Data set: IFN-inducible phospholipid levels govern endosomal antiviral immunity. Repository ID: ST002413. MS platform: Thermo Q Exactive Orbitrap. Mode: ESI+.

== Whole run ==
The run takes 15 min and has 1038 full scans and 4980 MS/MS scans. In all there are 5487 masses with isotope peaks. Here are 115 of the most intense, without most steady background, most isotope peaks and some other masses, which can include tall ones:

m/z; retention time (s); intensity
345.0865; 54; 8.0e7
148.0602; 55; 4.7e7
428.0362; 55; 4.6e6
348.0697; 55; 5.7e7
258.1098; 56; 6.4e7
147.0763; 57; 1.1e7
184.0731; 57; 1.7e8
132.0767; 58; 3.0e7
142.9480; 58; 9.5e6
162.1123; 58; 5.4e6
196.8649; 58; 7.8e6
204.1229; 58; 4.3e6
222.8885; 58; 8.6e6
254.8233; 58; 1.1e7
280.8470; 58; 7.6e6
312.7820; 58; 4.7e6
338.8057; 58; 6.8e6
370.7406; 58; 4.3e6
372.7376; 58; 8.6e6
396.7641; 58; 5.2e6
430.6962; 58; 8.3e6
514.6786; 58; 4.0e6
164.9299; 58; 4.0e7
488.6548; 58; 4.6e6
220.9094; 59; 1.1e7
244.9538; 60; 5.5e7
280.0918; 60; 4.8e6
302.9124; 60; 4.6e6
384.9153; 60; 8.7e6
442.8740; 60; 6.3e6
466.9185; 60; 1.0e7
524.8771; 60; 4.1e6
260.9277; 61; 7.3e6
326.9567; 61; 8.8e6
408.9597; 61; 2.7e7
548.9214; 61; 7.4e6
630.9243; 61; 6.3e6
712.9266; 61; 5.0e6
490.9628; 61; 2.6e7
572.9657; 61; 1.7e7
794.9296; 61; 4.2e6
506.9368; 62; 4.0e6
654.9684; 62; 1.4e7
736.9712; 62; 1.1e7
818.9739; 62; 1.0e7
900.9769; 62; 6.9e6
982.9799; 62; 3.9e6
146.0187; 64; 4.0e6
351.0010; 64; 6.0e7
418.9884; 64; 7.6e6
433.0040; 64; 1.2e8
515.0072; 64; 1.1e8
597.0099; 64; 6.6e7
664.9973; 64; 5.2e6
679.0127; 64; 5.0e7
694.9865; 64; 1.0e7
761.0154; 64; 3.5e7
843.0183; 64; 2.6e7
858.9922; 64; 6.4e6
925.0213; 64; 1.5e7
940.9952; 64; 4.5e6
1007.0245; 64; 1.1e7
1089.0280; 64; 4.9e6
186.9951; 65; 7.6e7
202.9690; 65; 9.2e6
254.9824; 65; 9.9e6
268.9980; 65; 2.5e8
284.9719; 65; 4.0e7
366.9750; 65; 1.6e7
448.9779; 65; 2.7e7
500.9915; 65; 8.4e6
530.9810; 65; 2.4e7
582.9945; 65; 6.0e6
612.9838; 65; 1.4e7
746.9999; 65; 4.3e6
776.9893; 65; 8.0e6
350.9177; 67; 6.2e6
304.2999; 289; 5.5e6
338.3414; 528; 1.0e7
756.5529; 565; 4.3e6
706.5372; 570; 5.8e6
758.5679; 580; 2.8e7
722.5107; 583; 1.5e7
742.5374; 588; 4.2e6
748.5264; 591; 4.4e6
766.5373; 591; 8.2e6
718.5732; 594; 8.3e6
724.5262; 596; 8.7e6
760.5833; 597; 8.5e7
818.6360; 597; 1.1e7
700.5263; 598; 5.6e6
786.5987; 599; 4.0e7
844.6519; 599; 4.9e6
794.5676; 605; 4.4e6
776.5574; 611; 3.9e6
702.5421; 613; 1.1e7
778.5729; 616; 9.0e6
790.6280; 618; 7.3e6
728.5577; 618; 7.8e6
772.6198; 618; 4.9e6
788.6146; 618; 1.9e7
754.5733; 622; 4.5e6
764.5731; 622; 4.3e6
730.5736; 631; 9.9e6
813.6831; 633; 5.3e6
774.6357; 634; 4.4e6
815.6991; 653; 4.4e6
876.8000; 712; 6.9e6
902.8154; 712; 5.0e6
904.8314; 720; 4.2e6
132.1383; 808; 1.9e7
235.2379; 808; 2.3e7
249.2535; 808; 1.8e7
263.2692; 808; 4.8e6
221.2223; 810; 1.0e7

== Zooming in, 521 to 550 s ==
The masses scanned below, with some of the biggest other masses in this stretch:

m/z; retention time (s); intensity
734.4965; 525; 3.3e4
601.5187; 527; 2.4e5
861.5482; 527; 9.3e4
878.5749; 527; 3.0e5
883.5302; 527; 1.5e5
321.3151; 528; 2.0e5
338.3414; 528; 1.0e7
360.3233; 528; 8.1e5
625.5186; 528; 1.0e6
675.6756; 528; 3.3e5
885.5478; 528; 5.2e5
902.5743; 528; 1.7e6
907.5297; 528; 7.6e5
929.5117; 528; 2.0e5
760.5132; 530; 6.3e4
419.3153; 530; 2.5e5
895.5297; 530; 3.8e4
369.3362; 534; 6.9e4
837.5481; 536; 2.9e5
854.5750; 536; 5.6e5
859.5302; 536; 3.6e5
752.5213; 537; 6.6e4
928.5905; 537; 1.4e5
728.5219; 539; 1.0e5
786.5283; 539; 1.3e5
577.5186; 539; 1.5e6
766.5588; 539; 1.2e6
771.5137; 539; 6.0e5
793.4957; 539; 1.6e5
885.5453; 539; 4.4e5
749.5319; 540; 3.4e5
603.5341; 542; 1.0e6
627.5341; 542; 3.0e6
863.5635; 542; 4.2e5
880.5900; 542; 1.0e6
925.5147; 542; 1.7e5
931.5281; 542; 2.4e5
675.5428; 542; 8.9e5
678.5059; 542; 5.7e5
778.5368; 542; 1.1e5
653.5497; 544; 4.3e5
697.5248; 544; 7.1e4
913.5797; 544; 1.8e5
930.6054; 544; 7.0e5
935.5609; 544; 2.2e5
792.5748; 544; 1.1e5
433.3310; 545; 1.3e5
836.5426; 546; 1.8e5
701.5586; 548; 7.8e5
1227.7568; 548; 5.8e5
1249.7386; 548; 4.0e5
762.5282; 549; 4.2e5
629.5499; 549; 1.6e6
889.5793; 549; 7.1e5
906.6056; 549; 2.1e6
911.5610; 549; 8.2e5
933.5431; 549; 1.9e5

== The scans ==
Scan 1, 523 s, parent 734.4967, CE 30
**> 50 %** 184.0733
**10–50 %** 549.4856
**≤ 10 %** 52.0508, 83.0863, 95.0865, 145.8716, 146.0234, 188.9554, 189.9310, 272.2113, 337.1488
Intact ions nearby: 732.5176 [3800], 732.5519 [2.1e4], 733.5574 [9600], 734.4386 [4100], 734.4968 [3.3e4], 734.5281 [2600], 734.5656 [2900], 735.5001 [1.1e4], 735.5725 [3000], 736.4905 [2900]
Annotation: Ion C38H73NO10P+, likely [M+H]+ of C38H72NO10P; structure open. Estimated probability 0.87.
Peak formulas, by exact mass: 83.0863: C6H11+; 95.0865: C7H11+; 184.0733: C5H15NO4P+

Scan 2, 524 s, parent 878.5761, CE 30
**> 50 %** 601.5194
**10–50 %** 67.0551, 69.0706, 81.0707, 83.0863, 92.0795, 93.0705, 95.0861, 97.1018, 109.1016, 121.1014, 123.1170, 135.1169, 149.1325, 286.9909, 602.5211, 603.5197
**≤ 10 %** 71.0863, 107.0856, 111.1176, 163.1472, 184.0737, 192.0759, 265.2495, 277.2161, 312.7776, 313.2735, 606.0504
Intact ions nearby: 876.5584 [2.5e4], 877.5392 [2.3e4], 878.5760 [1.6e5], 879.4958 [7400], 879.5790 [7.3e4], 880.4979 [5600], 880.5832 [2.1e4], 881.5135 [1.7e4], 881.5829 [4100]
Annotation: [M+NH4]+ of PI 36:3, C45H81O13P (rule-based lipid annotation).
Peak formulas, by exact mass: 67.0551: C5H7+; 69.0706: C5H9+; 71.0863: C5H11+; 81.0707: C6H9+; 83.0863: C6H11+; 93.0705: C7H9+; 95.0861: C7H11+; 97.1018: C7H13+; 107.0856: C8H11+; 109.1016: C8H13+; 111.1176: C8H15+; 121.1014: C9H13+; 123.1170: C9H15+; 135.1169: C10H15+; 149.1325: C11H17+; 601.5194: C39H69O4+; 603.5197: C35H71O7+

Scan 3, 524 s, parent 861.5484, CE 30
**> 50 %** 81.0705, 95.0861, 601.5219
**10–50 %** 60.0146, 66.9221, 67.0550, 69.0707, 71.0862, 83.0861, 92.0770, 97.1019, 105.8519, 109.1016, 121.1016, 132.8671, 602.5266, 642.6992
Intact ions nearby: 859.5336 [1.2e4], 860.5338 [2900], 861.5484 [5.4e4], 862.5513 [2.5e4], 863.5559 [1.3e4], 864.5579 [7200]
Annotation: Comes out with scan 2, and together they fit one molecule, C45H81O13P, as [M+NH4]+ there and [M+H]+ here. So this ion is probably C45H82O13P+.
Peak formulas, by exact mass: 67.0550: C5H7+; 69.0707: C5H9+; 71.0862: C5H11+; 81.0705: C6H9+; 83.0861: C6H11+; 95.0861: C7H11+; 97.1019: C7H13+; 109.1016: C8H13+; 121.1016: C9H13+; 601.5219: C39H69O4+

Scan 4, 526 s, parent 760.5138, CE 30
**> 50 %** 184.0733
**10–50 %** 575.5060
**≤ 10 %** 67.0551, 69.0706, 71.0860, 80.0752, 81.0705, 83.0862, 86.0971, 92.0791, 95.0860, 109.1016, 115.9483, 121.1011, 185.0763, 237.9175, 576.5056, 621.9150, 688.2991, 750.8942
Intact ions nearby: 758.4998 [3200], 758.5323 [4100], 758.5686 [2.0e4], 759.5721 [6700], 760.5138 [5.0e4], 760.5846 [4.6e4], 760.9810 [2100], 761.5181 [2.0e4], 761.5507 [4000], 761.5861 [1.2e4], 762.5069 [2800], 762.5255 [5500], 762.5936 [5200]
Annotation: Probably PS 34:2, C40H74NO10P, as [M+H]+. Estimated probability 0.90.
Peak formulas, by exact mass: 67.0551: C5H7+; 81.0705: C6H9+; 83.0862: C6H11+; 86.0971: C5H12N+; 95.0860: C7H11+; 121.1011: C9H13+; 184.0733: C5H15NO4P+; 575.5060: C37H67O4+

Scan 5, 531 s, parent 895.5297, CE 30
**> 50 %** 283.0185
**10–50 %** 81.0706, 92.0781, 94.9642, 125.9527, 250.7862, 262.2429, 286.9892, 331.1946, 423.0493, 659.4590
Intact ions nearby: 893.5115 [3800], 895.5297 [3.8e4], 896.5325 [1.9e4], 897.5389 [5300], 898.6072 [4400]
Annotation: Ion formula probably C46H81NaO13P+.

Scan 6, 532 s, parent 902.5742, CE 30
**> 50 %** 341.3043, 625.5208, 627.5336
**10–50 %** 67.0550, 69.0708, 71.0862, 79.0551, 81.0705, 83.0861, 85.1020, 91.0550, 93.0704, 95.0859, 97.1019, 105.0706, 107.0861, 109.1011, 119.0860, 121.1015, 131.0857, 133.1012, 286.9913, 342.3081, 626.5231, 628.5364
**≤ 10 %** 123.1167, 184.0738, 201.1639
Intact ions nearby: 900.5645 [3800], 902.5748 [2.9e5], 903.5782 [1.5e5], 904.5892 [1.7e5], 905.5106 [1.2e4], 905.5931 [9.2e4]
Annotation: Fragments are those of a phosphatidylinositol. Mass fits PI 38:5, C47H81O13P, as [M+NH4]+. Sum composition; the individual chains are not resolved.
Peak formulas, by exact mass: 67.0550: C5H7+; 69.0708: C5H9+; 71.0862: C5H11+; 79.0551: C6H7+; 81.0705: C6H9+; 83.0861: C6H11+; 85.1020: C6H13+; 91.0550: C7H7+; 93.0704: C7H9+; 95.0859: C7H11+; 97.1019: C7H13+; 105.0706: C8H9+; 107.0861: C8H11+; 109.1011: C8H13+; 119.0860: C9H11+; 121.1015: C9H13+; 123.1167: C9H15+; 131.0857: C10H11+; 133.1012: C10H13+; 201.1639: C15H21+

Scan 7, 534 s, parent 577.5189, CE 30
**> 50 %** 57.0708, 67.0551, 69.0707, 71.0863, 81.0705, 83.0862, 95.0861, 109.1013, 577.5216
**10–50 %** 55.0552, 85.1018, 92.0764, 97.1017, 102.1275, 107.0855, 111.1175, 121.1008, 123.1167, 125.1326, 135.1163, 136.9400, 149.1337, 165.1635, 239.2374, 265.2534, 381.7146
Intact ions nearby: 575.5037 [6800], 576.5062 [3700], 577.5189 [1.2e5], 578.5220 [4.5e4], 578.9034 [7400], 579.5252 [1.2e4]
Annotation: Ion formula C37H69O4+; adduct and structure open. Estimated probability 1.00.
Peak formulas, by exact mass: 55.0552: C4H7+; 57.0708: C4H9+; 67.0551: C5H7+; 69.0707: C5H9+; 71.0863: C5H11+; 81.0705: C6H9+; 83.0862: C6H11+; 85.1018: C6H13+; 95.0861: C7H11+; 97.1017: C7H13+; 107.0855: C8H11+; 109.1013: C8H13+; 111.1175: C8H15+; 121.1008: C9H13+; 123.1167: C9H15+; 125.1326: C9H17+; 149.1337: C11H17+; 165.1635: C12H21+; 239.2374: C16H31O+; 265.2534: C18H33O+; 577.5216: C37H69O4+ (precursor)

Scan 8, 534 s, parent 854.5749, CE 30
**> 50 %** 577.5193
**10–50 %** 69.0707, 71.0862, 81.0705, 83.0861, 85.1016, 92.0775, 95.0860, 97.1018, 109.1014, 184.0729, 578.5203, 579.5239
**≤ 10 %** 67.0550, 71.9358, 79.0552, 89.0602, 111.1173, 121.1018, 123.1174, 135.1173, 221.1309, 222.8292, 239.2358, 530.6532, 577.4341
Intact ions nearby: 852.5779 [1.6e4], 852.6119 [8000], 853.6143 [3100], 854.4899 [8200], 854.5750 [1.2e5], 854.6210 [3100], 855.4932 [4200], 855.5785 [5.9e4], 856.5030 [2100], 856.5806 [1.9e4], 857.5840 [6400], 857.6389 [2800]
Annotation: PI 34:1, C43H81O13P, [M+NH4]+; phosphatidylinositol by its class-specific fragments. Sum composition; the individual chains are not resolved.
Peak formulas, by exact mass: 67.0550: C5H7+; 69.0707: C5H9+; 71.0862: C5H11+; 79.0552: C6H7+; 81.0705: C6H9+; 83.0861: C6H11+; 85.1016: C6H13+; 89.0602: C4H9O2+; 95.0860: C7H11+; 97.1018: C7H13+; 109.1014: C8H13+; 111.1173: C8H15+; 121.1018: C9H13+; 123.1174: C9H15+; 135.1173: C10H15+; 221.1309: C10H22O3P+; 577.4341: C31H61O9+; 577.5193: C37H69O4+

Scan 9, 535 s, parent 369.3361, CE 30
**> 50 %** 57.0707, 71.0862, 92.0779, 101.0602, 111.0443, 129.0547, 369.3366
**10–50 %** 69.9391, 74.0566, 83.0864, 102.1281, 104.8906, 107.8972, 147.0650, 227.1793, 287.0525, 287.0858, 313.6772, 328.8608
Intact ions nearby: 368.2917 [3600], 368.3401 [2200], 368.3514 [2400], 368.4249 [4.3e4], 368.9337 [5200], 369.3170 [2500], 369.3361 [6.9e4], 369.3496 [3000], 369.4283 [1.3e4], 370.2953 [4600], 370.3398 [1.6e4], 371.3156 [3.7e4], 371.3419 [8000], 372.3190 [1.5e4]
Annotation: Ion formula probably C23H45O3+. Estimated probability 0.70.
Peak formulas, by exact mass: 57.0707: C4H9+; 71.0862: C5H11+; 83.0864: C6H11+; 101.0602: C5H9O2+; 111.0443: C6H7O2+; 129.0547: C6H9O3+; 369.3366: C23H45O3+ (precursor)

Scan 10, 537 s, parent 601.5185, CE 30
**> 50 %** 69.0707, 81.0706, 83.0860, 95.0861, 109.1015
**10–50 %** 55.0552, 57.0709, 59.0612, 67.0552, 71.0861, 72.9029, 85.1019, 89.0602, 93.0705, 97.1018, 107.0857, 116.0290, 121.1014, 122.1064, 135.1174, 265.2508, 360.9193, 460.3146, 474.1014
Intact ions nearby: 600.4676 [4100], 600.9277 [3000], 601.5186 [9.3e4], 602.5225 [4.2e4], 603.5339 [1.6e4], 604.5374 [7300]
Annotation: This mass peaks at the same time as that of scan 2, whose fragments include this mass, so it may be a piece formed before the scan. From this scan alone: Ion formula C39H69O4+; adduct and structure open. Estimated probability 0.99.
Peak formulas, by exact mass: 55.0552: C4H7+; 57.0709: C4H9+; 67.0552: C5H7+; 69.0707: C5H9+; 71.0861: C5H11+; 81.0706: C6H9+; 83.0860: C6H11+; 85.1019: C6H13+; 93.0705: C7H9+; 95.0861: C7H11+; 97.1018: C7H13+; 107.0857: C8H11+; 109.1015: C8H13+; 121.1014: C9H13+; 135.1174: C10H15+

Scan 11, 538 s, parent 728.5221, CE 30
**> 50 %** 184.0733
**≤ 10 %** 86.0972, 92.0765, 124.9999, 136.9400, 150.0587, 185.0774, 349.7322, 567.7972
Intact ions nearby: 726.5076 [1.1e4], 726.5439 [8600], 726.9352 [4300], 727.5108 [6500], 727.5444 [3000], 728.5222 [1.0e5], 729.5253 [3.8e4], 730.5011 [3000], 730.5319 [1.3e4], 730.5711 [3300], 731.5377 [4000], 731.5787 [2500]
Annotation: PC 32:3, C40H74NO8P, [M+H]+; phosphatidylcholine by its class-specific fragments.
Peak formulas, by exact mass: 86.0972: C5H12N+; 124.9999: C2H6O4P+; 184.0733: C5H15NO4P+

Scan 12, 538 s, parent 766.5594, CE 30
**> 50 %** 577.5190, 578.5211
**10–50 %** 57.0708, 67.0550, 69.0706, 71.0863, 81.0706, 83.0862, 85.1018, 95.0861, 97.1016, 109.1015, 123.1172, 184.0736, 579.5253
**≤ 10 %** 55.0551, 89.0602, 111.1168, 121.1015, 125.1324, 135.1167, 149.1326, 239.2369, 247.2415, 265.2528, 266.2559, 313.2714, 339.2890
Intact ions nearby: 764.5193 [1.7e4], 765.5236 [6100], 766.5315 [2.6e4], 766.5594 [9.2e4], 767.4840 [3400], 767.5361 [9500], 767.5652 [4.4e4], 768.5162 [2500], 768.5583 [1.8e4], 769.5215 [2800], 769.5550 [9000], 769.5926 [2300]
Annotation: phosphatidylglycerol (or its isomer BMP); PG 34:1; C40H77O10P; [M+NH4]+. Sum composition; the individual chains are not resolved.
Peak formulas, by exact mass: 55.0551: C4H7+; 57.0708: C4H9+; 67.0550: C5H7+; 69.0706: C5H9+; 71.0863: C5H11+; 81.0706: C6H9+; 83.0862: C6H11+; 85.1018: C6H13+; 95.0861: C7H11+; 97.1016: C7H13+; 109.1015: C8H13+; 111.1168: C8H15+; 121.1015: C9H13+; 123.1172: C9H15+; 149.1326: C11H17+; 239.2369: C16H31O+; 265.2528: C18H33O+

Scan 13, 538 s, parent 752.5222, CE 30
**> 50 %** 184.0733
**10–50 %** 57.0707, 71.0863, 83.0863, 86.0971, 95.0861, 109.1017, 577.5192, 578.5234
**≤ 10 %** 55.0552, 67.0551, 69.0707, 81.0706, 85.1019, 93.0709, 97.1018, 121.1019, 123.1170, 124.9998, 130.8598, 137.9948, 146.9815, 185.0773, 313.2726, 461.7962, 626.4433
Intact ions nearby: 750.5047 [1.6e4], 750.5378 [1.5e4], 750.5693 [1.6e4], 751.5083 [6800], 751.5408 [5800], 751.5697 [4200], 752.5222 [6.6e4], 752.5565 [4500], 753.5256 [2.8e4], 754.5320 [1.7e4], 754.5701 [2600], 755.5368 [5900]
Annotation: Ion C42H75NO8P+, likely [M+H]+ of C42H74NO8P; structure open. Estimated probability 0.75.
Peak formulas, by exact mass: 55.0552: C4H7+; 57.0707: C4H9+; 67.0551: C5H7+; 69.0707: C5H9+; 71.0863: C5H11+; 81.0706: C6H9+; 83.0863: C6H11+; 85.1019: C6H13+; 86.0971: C5H12N+; 93.0709: C7H9+; 95.0861: C7H11+; 97.1018: C7H13+; 109.1017: C8H13+; 121.1019: C9H13+; 124.9998: C2H6O4P+; 184.0733: C5H15NO4P+; 577.5192: C37H69O4+

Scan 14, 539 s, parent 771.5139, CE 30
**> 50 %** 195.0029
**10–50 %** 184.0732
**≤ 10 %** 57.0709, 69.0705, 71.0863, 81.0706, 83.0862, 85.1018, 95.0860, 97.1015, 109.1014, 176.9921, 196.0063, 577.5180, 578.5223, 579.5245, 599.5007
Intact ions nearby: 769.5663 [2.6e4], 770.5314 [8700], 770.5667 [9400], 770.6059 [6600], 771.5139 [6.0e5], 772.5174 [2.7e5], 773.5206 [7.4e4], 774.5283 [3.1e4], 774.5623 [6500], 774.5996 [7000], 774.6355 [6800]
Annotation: Elutes with scan 12, and the two masses fit one molecule, C40H77O10P, as [M+NH4]+ there and [M+Na]+ here. The ion is then C40H77NaO10P+.
Peak formulas, by exact mass: 95.0860: C7H11+; 195.0029: C3H9NaO6P+; 577.5180: C35H70NaO4+

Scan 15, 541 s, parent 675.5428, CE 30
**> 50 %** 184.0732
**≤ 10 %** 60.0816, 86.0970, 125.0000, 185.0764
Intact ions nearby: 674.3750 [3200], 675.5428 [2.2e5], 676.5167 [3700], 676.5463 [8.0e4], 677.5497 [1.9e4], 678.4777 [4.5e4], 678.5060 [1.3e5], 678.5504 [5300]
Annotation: Level 3: SM 32:1;O2 | C37H75N2O6P | [M+H]+. Sum composition; the individual chains are not resolved.
Peak formulas, by exact mass: 86.0970: C5H12N+; 184.0732: C5H15NO4P+

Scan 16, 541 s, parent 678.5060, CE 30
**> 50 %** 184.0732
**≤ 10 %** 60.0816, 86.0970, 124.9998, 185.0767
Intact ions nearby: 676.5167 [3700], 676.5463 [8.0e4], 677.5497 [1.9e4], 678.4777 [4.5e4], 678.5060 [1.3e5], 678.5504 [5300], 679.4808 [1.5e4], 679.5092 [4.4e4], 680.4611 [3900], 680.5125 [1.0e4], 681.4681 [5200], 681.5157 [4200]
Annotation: phosphatidylcholine; PC 28:0; C36H72NO8P; [M+H]+. Sum composition; the individual chains are not resolved.
Peak formulas, by exact mass: 86.0970: C5H12N+; 184.0732: C5H15NO4P+

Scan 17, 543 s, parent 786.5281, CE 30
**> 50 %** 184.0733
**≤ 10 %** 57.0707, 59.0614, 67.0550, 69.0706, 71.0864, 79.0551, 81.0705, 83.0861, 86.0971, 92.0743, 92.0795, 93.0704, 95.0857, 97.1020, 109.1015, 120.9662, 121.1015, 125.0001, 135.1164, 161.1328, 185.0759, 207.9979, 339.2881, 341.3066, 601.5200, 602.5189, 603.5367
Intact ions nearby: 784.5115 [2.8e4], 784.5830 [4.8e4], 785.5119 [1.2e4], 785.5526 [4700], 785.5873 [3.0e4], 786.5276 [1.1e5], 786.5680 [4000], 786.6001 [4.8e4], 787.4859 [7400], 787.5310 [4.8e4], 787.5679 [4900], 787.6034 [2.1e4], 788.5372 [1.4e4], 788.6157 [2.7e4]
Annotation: Ion C42H77NO10P+, likely [M+H]+ of C42H76NO10P; structure open. Estimated probability 0.94.
Peak formulas, by exact mass: 57.0707: C4H9+; 81.0705: C6H9+; 83.0861: C6H11+; 86.0971: C5H12N+; 95.0857: C7H11+; 109.1015: C8H13+; 121.1015: C9H13+; 125.0001: C2H6O4P+; 184.0733: C5H15NO4P+; 601.5200: C39H69O4+

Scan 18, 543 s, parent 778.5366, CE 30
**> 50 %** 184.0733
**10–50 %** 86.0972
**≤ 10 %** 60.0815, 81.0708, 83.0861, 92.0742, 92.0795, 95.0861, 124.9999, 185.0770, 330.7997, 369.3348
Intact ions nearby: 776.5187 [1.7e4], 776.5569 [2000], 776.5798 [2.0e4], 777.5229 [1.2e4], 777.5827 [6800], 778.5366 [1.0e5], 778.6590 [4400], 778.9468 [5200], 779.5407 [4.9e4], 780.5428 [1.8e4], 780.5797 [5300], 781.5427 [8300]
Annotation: Level 3: PC 36:6 | C44H76NO8P | [M+H]+. Sum composition; the individual chains are not resolved.
Peak formulas, by exact mass: 86.0972: C5H12N+; 95.0861: C7H11+; 124.9999: C2H6O4P+; 184.0733: C5H15NO4P+

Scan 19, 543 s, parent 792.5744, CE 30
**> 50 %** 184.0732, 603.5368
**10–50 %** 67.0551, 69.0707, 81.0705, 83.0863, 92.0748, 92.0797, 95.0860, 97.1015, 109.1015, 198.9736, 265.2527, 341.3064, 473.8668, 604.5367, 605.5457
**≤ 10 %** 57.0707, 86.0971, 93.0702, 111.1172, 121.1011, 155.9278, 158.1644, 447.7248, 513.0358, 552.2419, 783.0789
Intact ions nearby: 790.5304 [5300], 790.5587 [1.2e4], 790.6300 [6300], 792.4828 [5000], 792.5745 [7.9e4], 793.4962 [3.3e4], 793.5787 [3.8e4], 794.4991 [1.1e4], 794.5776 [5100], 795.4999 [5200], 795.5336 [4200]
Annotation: PG 36:2, C42H79O10P, [M+NH4]+; phosphatidylglycerol (or its isomer BMP) by its class-specific fragments. Only the total of carbons and double bonds is known.
Peak formulas, by exact mass: 57.0707: C4H9+; 67.0551: C5H7+; 69.0707: C5H9+; 81.0705: C6H9+; 83.0863: C6H11+; 93.0702: C7H9+; 95.0860: C7H11+; 97.1015: C7H13+; 109.1015: C8H13+; 111.1172: C8H15+; 121.1011: C9H13+; 265.2527: C18H33O+; 341.3064: C21H41O3+; 603.5368: C39H71O4+

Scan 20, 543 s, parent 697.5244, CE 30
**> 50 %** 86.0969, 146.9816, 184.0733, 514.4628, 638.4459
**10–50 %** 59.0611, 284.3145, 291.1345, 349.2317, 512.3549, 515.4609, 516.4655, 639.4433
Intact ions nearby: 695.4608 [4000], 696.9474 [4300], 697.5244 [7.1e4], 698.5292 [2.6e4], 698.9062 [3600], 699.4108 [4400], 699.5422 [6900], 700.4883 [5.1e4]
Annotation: Elutes with scan 15, and the two masses fit one molecule, C37H75N2O6P, as [M+H]+ there and [M+Na]+ here. [M+Na]+ of SM 32:1;O2, C37H75N2O6P. Estimated probability 0.92.
Peak formulas, by exact mass: 59.0611: C2H7N2+; 86.0969: C5H12N+

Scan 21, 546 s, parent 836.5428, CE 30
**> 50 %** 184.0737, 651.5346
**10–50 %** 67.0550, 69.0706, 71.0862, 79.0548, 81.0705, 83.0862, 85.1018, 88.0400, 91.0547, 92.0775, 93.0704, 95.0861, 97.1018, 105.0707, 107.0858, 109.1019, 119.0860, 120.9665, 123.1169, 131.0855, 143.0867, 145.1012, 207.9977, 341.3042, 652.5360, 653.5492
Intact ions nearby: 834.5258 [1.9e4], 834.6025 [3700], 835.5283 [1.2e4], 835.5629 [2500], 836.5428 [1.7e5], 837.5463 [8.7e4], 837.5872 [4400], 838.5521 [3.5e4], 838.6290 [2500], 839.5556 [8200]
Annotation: [M+H]+ of PS 40:6, C46H78NO10P (rule-based lipid annotation). Only the total of carbons and double bonds is known.
Peak formulas, by exact mass: 67.0550: C5H7+; 69.0706: C5H9+; 71.0862: C5H11+; 79.0548: C6H7+; 81.0705: C6H9+; 83.0862: C6H11+; 85.1018: C6H13+; 88.0400: C3H6NO2+; 91.0547: C7H7+; 93.0704: C7H9+; 95.0861: C7H11+; 97.1018: C7H13+; 105.0707: C8H9+; 107.0858: C8H11+; 109.1019: C8H13+; 119.0860: C9H11+; 123.1169: C9H15+; 131.0855: C10H11+; 143.0867: C11H11+; 145.1012: C11H13+

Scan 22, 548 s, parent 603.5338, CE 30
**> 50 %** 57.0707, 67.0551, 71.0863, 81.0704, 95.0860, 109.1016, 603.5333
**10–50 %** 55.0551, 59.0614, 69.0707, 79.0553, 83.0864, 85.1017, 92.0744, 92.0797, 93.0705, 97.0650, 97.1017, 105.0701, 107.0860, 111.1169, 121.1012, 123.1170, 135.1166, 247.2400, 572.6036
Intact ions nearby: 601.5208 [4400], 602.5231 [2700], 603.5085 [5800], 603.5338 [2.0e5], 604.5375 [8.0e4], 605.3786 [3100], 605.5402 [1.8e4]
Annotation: Ion C39H71O4+, likely [M+H-H2O]+ of C39H72O5; structure open. Estimated probability 0.92. Class: Glycerolipids.
Peak formulas, by exact mass: 55.0551: C4H7+; 57.0707: C4H9+; 67.0551: C5H7+; 69.0707: C5H9+; 71.0863: C5H11+; 79.0553: C6H7+; 81.0704: C6H9+; 83.0864: C6H11+; 85.1017: C6H13+; 93.0705: C7H9+; 95.0860: C7H11+; 97.0650: C6H9O+; 97.1017: C7H13+; 105.0701: C8H9+; 107.0860: C8H11+; 109.1016: C8H13+; 111.1169: C8H15+; 121.1012: C9H13+; 123.1170: C9H15+; 135.1166: C10H15+; 603.5333: C39H71O4+ (precursor)

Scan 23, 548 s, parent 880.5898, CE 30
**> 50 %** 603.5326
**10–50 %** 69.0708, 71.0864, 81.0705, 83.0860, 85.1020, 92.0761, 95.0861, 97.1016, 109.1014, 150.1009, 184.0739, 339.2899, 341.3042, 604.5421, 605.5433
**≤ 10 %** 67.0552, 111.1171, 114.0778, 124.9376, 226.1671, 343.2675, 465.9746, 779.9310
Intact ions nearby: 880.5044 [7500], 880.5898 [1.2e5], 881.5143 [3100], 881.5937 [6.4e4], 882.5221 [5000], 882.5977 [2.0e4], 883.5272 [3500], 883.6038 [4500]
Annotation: Ion formula C45H87NO13P+; adduct and structure open. Estimated probability 0.98. Class: Glycerophospholipids.
Peak formulas, by exact mass: 67.0552: C5H7+; 69.0708: C5H9+; 71.0864: C5H11+; 81.0705: C6H9+; 83.0860: C6H11+; 85.1020: C6H13+; 95.0861: C7H11+; 97.1016: C7H13+; 109.1014: C8H13+; 111.1171: C8H15+; 184.0739: C5H15NO4P+; 339.2899: C21H39O3+

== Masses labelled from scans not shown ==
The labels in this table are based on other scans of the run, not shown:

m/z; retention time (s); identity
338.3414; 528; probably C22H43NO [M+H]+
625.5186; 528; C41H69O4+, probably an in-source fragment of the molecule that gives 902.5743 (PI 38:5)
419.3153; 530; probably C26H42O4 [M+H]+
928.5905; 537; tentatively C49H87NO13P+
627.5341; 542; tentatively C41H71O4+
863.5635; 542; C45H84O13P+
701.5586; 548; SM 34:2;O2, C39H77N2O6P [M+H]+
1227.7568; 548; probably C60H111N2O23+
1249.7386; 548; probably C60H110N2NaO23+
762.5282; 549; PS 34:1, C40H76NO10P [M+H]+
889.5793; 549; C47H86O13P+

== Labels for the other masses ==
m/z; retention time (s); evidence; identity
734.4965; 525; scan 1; probably C38H72NO10P [M+H]+
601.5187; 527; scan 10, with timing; C39H69O4+, probably an in-source fragment of the molecule that gives 878.5749 (PI 36:3)
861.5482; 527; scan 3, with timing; probably [M+H]+ of the molecule that gives 878.5749 (PI 36:3)
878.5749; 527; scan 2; PI 36:3, C45H81O13P [M+NH4]+
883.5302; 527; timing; probably [M+Na]+ of the molecule that gives 878.5749 (PI 36:3)
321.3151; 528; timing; probably [M+H-NH3]+ of the molecule that gives 338.3414 (C22H43NO)
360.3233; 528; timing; probably [M+Na]+ of the molecule that gives 338.3414 (C22H43NO)
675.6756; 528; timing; probably [2M+H]+ of the molecule that gives 338.3414 (C22H43NO)
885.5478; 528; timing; probably [M+H]+ of the molecule that gives 902.5743 (PI 38:5)
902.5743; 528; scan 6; PI 38:5, C47H81O13P [M+NH4]+
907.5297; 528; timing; probably [M+Na]+ of the molecule that gives 902.5743 (PI 38:5)
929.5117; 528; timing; probably [M+2Na-H]+ of the molecule that gives 902.5743 (PI 38:5)
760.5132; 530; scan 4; likely PS 34:2, C40H74NO10P [M+H]+
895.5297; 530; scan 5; tentatively C46H81NaO13P+
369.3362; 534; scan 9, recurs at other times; tentatively C23H45O3+ (perhaps background, or a peak's tail)
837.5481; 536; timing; probably [M+H]+ of the molecule that gives 854.5750 (PI 34:1)
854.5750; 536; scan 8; PI 34:1, C43H81O13P [M+NH4]+
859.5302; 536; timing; probably [M+Na]+ of the molecule that gives 854.5750 (PI 34:1)
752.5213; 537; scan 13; probably C42H74NO8P [M+H]+
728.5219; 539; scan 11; PC 32:3, C40H74NO8P [M+H]+
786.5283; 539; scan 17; probably C42H76NO10P [M+H]+
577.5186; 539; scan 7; C37H69O4+
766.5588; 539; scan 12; PG 34:1 or its isomer BMP, C40H77O10P [M+NH4]+
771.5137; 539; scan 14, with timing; probably [M+Na]+ of the molecule that gives 766.5588 (PG 34:1 or its isomer BMP)
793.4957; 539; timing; probably [M+2Na-H]+ of the molecule that gives 766.5588 (PG 34:1 or its isomer BMP)
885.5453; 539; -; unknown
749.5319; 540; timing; probably [M+H]+ of the molecule that gives 766.5588 (PG 34:1 or its isomer BMP)
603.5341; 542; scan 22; probably C39H72O5 [M+H-H2O]+
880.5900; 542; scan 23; C45H87NO13P+
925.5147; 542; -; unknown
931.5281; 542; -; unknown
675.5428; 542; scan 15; SM 32:1;O2, C37H75N2O6P [M+H]+
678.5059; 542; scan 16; PC 28:0, C36H72NO8P [M+H]+
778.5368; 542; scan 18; PC 36:6, C44H76NO8P [M+H]+
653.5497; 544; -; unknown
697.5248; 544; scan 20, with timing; probably [M+Na]+ of the molecule that gives 675.5428 (SM 32:1;O2)
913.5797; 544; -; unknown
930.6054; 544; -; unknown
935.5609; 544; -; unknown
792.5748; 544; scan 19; PG 36:2 or its isomer BMP, C42H79O10P [M+NH4]+
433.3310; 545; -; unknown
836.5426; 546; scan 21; PS 40:6, C46H78NO10P [M+H]+
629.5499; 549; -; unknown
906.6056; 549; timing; probably [M+NH4]+ of the molecule that gives 889.5793 (C47H85O13P)
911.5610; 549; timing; probably [M+Na]+ of the molecule that gives 889.5793 (C47H85O13P)
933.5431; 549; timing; probably [M+2Na-H]+ of the molecule that gives 889.5793 (C47H85O13P)

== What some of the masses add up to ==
- At 527 s, 4 masses probably come from one molecule, PI 36:3 (C45H81O13P): 878.5749 [M+NH4]+, 861.5482 [M+H]+, 883.5302 [M+Na]+ and 601.5187 fragment.
- At 528 s, 5 masses probably come from one molecule, PI 38:5 (C47H81O13P): 902.5743 [M+NH4]+, 885.5478 [M+H]+, 907.5297 [M+Na]+, 929.5117 [M+2Na-H]+ and 625.5186 fragment.
- At 528 s, 4 masses probably come from one molecule, C22H43NO: 338.3414 [M+H]+, 360.3233 [M+Na]+, 675.6756 [2M+H]+ and 321.3151 [M+H-NH3]+.
- At 536 s, 3 masses probably come from one molecule, PI 34:1 (C43H81O13P): 854.5750 [M+NH4]+, 837.5481 [M+H]+ and 859.5302 [M+Na]+.
- At 539 s, 4 masses probably come from one molecule, PG 34:1 or its isomer BMP (C40H77O10P): 766.5588 [M+NH4]+, 749.5319 [M+H]+, 771.5137 [M+Na]+ and 793.4957 [M+2Na-H]+.
- At 542 s, 2 masses probably come from one molecule, SM 32:1;O2 (C37H75N2O6P): 675.5428 [M+H]+ and 697.5248 [M+Na]+.
- At 549 s, 4 masses probably come from one molecule, C47H85O13P: 889.5793 [M+H]+, 911.5610 [M+Na]+, 906.6056 [M+NH4]+ and 933.5431 [M+2Na-H]+.